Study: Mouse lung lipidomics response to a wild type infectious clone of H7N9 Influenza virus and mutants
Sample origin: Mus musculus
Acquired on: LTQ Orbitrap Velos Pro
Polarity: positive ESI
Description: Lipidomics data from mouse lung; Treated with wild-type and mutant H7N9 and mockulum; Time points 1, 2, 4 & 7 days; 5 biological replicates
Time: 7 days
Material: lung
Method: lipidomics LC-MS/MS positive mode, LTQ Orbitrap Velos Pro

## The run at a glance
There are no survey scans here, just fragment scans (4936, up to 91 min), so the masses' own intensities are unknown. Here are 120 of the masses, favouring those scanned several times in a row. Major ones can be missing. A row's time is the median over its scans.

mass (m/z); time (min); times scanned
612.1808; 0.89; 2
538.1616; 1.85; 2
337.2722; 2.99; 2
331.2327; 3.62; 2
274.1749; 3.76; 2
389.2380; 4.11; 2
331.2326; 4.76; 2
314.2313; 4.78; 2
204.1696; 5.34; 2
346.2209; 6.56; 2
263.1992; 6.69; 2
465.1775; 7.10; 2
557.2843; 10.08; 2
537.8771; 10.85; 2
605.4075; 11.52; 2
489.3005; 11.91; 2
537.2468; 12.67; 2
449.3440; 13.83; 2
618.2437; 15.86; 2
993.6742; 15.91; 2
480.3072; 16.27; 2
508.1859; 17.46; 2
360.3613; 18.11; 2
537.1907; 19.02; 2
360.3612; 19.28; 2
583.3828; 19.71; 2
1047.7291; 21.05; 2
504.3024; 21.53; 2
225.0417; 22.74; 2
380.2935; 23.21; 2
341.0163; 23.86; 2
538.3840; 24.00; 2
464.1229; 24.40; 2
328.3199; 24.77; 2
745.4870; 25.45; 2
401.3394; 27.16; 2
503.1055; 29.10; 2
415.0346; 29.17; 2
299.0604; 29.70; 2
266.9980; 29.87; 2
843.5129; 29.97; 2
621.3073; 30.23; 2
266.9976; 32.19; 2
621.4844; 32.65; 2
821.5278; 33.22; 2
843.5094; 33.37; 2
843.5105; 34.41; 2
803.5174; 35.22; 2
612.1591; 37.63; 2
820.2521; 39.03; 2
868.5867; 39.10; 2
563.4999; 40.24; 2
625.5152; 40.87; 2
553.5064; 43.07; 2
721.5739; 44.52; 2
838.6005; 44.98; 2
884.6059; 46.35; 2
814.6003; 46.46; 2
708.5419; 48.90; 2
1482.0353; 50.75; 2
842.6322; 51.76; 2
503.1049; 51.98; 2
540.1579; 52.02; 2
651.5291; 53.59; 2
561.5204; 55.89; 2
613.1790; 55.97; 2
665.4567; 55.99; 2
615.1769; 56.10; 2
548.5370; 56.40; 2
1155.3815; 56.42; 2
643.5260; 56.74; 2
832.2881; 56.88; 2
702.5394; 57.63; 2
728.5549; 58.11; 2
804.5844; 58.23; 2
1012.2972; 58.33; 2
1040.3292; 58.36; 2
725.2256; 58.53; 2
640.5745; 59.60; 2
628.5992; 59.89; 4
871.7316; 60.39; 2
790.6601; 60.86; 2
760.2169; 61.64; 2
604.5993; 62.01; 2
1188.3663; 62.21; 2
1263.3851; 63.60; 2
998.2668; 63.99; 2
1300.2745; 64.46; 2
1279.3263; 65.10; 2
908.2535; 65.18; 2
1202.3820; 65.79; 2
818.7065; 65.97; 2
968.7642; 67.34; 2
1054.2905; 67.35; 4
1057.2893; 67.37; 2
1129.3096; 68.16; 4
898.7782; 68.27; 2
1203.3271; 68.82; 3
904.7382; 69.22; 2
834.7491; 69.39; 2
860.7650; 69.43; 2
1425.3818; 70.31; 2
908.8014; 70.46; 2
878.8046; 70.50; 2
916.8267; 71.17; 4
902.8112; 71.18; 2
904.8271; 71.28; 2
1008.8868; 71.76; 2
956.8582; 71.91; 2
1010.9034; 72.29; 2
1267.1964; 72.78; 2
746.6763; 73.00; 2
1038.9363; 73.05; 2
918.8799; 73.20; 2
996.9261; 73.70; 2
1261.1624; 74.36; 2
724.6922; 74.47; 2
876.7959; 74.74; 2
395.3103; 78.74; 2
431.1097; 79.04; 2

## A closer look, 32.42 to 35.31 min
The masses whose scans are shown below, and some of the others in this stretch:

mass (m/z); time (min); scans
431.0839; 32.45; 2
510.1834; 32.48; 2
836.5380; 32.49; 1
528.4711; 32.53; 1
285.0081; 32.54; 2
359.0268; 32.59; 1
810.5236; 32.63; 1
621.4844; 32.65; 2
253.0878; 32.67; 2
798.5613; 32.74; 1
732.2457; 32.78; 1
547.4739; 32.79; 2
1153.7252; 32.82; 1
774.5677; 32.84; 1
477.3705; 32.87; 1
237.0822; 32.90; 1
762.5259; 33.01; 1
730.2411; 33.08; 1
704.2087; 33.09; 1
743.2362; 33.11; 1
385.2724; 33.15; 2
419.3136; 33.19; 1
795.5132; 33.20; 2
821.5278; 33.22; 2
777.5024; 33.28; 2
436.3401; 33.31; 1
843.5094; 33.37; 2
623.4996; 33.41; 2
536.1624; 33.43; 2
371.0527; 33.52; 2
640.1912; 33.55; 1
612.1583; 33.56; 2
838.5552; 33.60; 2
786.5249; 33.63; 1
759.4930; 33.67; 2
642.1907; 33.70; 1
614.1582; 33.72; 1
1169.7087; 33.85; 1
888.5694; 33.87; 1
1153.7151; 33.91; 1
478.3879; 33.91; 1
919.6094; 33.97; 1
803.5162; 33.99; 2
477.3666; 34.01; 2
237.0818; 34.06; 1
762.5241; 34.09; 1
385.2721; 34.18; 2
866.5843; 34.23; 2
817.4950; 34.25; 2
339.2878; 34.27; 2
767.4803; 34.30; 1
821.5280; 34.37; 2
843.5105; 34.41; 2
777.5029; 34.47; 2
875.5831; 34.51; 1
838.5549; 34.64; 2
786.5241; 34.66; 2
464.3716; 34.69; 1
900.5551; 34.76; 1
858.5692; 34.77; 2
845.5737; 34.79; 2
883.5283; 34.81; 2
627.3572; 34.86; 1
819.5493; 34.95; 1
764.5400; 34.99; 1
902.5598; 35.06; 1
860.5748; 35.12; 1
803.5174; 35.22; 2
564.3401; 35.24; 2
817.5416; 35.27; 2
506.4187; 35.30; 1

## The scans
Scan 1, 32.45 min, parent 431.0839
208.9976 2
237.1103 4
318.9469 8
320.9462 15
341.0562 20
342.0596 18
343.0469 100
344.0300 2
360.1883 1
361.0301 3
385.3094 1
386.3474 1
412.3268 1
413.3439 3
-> Candidate ion formulas, none certain: C15H19N4O9S+ 0.11.

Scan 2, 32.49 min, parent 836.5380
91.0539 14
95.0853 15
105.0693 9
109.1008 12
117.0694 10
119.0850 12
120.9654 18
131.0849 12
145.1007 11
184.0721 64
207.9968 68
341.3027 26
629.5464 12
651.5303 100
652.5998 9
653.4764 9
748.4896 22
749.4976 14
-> Composition C46H79NO10P+; not identified further. Estimated probability 1.00. Likely class: Glycerophospholipids.
Peaks:
  91.0539 = C7H7+
  95.0853 = C7H11+
  105.0693 = C8H9+
  109.1008 = C8H13+
  117.0694 = C9H9+
  119.0850 = C9H11+
  131.0849 = C10H11+
  145.1007 = C11H13+
  184.0721 = C5H15NO4P+
  341.3027 = C21H41O3+
  629.5464 = C41H73O4+
  652.5998 = C44H78NO2+
  653.4764 = C41H65O6+
  748.4896 = C42H71NO8P+ (loss of C4H8O2)

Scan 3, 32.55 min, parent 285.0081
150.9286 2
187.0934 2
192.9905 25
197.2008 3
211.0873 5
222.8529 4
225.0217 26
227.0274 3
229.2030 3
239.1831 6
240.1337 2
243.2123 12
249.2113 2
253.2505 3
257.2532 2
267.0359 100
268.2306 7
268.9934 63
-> Likely inorganic or metal-containing ion. This scan alone may not settle the call. Estimated probability 0.78.

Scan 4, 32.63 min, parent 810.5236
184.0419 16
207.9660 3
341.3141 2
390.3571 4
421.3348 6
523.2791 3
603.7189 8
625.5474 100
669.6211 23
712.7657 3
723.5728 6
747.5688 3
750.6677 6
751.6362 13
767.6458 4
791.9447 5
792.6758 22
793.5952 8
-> Best ion formula, uncertain: C44H77NO10P+.
Peaks:
  390.3571 = C22H48NO4+

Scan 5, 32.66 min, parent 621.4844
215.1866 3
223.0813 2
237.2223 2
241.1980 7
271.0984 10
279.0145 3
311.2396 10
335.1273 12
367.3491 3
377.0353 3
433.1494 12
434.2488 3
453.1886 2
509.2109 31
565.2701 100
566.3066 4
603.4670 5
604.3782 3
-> Best ion formula, uncertain: C41H65O4+. Much of the strong signal is not assigned to this ion.

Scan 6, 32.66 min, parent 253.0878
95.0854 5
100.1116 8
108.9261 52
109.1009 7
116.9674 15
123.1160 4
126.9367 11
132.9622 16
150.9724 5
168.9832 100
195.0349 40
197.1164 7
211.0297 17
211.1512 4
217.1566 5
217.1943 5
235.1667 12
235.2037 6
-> By mass alone: 109.1009 C8H13+, 95.0854 C7H11+.

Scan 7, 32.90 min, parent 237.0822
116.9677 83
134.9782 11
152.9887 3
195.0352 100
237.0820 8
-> Likely inorganic or metal-containing ion. Estimated probability 0.93.

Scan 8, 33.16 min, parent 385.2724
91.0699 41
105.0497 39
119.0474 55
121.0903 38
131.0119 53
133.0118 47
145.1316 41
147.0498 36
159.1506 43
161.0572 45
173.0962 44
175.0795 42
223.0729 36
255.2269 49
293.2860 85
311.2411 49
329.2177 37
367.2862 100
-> Composition C25H37O3+; not identified further. This scan alone may not settle the call. Much of the strong signal is not assigned to this ion.

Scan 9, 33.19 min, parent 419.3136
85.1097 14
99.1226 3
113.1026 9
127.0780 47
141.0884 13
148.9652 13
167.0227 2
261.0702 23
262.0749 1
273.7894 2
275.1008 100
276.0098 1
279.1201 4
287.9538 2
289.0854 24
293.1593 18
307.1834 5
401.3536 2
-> Best ion formula, uncertain: C26H43O4+. This scan alone may not settle the call. Much of the strong signal is not assigned to this ion.

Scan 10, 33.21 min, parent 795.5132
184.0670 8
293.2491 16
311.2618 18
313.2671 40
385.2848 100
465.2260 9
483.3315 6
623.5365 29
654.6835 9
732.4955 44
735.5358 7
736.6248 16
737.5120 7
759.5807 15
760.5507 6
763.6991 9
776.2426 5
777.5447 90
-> Best ion formula, uncertain: C44H76O10P+.

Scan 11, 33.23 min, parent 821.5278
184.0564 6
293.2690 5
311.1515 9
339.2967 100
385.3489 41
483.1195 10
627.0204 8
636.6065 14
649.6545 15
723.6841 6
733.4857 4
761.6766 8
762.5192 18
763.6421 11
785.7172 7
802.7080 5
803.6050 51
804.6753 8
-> Best ion formula, uncertain: C46H78O10P+. This scan alone may not settle the call. Much of the strong signal is not assigned to this ion.

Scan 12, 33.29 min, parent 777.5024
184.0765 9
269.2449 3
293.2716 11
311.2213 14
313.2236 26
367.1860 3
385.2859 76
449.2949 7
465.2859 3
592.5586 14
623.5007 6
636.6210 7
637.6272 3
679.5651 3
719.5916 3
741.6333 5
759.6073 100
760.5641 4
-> Best ion formula, uncertain: C44H74O9P+. Much of the strong signal is not assigned to this ion.

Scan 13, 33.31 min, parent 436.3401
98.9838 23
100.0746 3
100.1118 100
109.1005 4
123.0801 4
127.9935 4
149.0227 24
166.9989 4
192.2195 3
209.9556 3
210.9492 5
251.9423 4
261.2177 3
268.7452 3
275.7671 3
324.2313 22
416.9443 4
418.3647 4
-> Candidate ion formulas, none certain: C26H46NO4+ 0.52. If right, neutral C26H45NO4, [M+H]+. If C26H46NO4+: fragments: 149.0227 C8H5O3+, 123.0801 C8H11O+, 109.1005 C8H13+, 100.1118 C6H14N+.

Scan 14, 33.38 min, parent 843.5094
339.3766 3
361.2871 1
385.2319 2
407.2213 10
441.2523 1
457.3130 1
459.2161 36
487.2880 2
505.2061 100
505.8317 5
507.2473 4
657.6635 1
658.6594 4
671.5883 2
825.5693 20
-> Best ion formula, uncertain: C46H77NaO10P+. This scan alone may not settle the call.

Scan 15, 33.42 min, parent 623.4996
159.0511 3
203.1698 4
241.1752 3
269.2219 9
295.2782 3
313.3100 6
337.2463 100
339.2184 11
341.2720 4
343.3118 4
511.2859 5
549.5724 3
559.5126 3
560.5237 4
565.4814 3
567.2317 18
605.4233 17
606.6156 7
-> Composition C41H67O4+; not identified further. This scan alone may not settle the call. Much of the strong signal is not assigned to this ion.

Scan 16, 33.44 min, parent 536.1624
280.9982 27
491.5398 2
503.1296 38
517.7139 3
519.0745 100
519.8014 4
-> Likely siloxane background ion. This scan alone may not settle the call. Estimated probability 0.93.

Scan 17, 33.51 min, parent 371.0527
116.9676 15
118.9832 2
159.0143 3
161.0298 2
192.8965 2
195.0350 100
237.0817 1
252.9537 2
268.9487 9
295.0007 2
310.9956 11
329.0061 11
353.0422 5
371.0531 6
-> Likely metal adduct ion. Estimated probability 0.78.

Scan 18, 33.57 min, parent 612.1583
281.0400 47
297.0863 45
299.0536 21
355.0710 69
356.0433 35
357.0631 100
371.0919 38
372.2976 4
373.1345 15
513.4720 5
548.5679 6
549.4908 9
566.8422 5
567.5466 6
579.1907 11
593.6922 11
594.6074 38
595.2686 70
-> Likely siloxane background ion. This scan alone may not settle the call. Estimated probability 0.93.

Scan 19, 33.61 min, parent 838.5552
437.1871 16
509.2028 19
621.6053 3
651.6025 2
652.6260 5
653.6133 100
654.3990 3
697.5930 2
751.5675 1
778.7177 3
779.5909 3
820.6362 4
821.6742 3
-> Best ion formula, uncertain: C46H81NO10P+.

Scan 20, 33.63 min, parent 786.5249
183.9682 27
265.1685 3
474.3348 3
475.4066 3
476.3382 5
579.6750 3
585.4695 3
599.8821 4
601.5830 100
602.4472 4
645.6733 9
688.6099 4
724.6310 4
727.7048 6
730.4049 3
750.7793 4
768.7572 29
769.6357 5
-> Best ion formula, uncertain: C42H77NO10P+.

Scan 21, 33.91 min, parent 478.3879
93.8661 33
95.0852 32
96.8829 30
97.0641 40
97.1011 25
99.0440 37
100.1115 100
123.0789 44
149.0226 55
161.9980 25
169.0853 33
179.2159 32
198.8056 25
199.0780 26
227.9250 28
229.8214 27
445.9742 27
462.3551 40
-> By mass alone: 100.1115 C6H14N+, 99.0440 C5H7O2+, 97.1011 C7H13+, 95.0852 C7H11+.

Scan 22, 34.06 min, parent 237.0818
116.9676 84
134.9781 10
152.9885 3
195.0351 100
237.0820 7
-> Likely inorganic or metal-containing ion. Estimated probability 0.93.

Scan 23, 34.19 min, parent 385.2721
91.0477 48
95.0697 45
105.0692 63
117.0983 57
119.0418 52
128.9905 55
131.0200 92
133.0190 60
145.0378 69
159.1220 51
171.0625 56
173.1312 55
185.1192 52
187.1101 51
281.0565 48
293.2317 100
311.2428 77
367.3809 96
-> Best ion formula, uncertain: C25H37O3+. Much of the strong signal is not assigned to this ion.

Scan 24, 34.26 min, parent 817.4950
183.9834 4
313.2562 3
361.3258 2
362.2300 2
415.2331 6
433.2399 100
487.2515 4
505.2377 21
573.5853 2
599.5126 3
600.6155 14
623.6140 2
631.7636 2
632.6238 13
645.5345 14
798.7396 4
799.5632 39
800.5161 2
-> Best ion formula, uncertain: C44H75NaO10P+. This scan alone may not settle the call.

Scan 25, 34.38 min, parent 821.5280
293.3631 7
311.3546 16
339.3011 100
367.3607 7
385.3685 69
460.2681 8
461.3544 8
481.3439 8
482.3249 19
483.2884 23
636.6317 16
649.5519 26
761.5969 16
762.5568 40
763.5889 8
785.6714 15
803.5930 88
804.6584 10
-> Best ion formula, uncertain: C46H78O10P+. This scan alone may not settle the call. Much of the strong signal is not assigned to this ion.

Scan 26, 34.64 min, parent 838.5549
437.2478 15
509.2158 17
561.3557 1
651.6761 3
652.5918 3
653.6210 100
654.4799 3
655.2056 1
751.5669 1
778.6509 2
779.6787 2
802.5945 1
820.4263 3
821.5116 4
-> Best ion formula, uncertain: C46H81NO10P+.
Peaks:
  437.2478 = C31H33O2+
  509.2158 = C25H36NO8P+•
  653.6210 = C45H81O2+

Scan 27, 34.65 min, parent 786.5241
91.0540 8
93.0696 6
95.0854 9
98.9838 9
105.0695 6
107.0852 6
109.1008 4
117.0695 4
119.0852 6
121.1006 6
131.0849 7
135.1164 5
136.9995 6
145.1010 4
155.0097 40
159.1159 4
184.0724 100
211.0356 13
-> Likely the lipid PS 36:3 (C42H76NO10P, [M+H]+). Estimated probability 0.76.
Peaks:
  91.0540 = C7H7+
  93.0696 = C7H9+
  95.0854 = C7H11+
  98.9838 = H4O4P+
  105.0695 = C8H9+
  107.0852 = C8H11+
  109.1008 = C8H13+
  119.0852 = C9H11+
  121.1006 = C9H13+
  131.0849 = C10H11+
  135.1164 = C10H15+
  136.9995 = C3H6O4P+
  155.0097 = C3H8O5P+
  184.0724 = C5H15NO4P+
  211.0356 = C6H12O6P+

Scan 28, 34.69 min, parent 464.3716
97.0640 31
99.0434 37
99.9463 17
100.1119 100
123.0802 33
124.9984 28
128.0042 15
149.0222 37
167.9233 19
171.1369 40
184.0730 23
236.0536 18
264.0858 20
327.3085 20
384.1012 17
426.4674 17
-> Composition C28H50NO4+; not identified further. Estimated probability 0.91.
Peaks:
  97.0640 = C6H9O+
  99.0434 = C5H7O2+
  100.1119 = C6H14N+
  123.0802 = C8H11O+
  149.0222 = C8H5O3+
  171.1369 = C10H19O2+

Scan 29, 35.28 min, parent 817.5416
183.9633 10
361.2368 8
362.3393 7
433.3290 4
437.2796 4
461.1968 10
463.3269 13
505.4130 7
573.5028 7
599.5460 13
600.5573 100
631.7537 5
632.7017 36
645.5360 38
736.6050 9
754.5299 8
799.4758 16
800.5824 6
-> Best ion formula, uncertain: C48H73N4O7+. Another ion of the same compound would help confirm this.

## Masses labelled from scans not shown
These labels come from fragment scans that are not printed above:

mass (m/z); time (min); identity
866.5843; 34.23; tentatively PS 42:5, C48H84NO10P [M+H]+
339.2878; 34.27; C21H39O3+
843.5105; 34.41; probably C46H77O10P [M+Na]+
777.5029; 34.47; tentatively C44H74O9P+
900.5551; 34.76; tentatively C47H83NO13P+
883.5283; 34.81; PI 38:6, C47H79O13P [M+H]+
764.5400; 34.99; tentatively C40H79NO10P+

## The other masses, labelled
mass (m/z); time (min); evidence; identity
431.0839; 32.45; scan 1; not assigned
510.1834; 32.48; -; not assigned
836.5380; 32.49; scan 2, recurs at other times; C46H79NO10P+ (perhaps background, or a peak's tail)
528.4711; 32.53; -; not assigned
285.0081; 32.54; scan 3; probably an inorganic or metal-containing ion
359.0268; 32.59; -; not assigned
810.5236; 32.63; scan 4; tentatively C44H77NO10P+
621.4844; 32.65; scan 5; tentatively C41H65O4+ (the spectrum may be mixed)
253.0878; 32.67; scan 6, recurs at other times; not assigned (perhaps background, or a peak's tail)
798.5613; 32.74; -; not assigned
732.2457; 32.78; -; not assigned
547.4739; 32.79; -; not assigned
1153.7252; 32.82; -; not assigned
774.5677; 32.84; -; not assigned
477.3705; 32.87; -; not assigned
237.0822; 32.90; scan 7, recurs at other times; probably an inorganic or metal-containing ion (perhaps background, or a peak's tail)
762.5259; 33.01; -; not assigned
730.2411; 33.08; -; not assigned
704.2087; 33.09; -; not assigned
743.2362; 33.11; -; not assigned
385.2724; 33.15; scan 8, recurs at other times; probably C25H37O3+ (the spectrum may be mixed) (perhaps background, or a peak's tail)
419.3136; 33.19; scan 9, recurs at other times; tentatively C26H43O4+ (the spectrum may be mixed) (perhaps background, or a peak's tail)
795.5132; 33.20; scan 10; tentatively C44H76O10P+
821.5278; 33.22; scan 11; tentatively C46H78O10P+ (the spectrum may be mixed)
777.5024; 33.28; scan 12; tentatively C44H74O9P+ (the spectrum may be mixed)
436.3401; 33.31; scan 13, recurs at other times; not assigned (perhaps background, or a peak's tail)
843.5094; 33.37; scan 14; tentatively C46H77NaO10P+
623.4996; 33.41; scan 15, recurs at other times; probably C41H67O4+ (the spectrum may be mixed) (perhaps background, or a peak's tail)
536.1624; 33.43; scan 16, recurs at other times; probably a siloxane background ion (perhaps background, or a peak's tail)
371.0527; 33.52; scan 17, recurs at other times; probably a metal adduct ion (perhaps background, or a peak's tail)
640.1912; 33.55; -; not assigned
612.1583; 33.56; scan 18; probably a siloxane background ion
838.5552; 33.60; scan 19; tentatively C46H81NO10P+
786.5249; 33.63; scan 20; tentatively C42H77NO10P+
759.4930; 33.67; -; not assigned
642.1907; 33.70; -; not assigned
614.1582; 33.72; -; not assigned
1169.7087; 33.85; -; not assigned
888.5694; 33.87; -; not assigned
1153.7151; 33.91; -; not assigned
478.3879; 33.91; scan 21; not assigned
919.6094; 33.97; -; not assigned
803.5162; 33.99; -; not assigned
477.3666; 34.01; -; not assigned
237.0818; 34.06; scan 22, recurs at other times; probably an inorganic or metal-containing ion (perhaps background, or a peak's tail)
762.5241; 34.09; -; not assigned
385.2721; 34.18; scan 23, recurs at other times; tentatively C25H37O3+ (the spectrum may be mixed) (perhaps background, or a peak's tail)
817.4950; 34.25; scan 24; tentatively C44H75NaO10P+
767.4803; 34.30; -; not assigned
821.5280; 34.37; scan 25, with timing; probably [M+H]+ of the molecule that gives 843.5105 (C46H77O10P)
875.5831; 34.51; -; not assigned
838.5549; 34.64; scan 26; tentatively C46H81NO10P+
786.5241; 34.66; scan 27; likely PS 36:3, C42H76NO10P [M+H]+
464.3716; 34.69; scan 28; C28H50NO4+
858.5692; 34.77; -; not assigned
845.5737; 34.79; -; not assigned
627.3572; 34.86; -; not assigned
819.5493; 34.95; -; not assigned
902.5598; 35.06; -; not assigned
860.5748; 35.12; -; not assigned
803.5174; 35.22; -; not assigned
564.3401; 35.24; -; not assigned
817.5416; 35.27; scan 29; tentatively C48H73N4O7+
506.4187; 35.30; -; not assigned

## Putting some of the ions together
- At 34.41 min, 2 masses probably come from one molecule, C46H77O10P: 843.5105 [M+Na]+ and 821.5280 [M+H]+.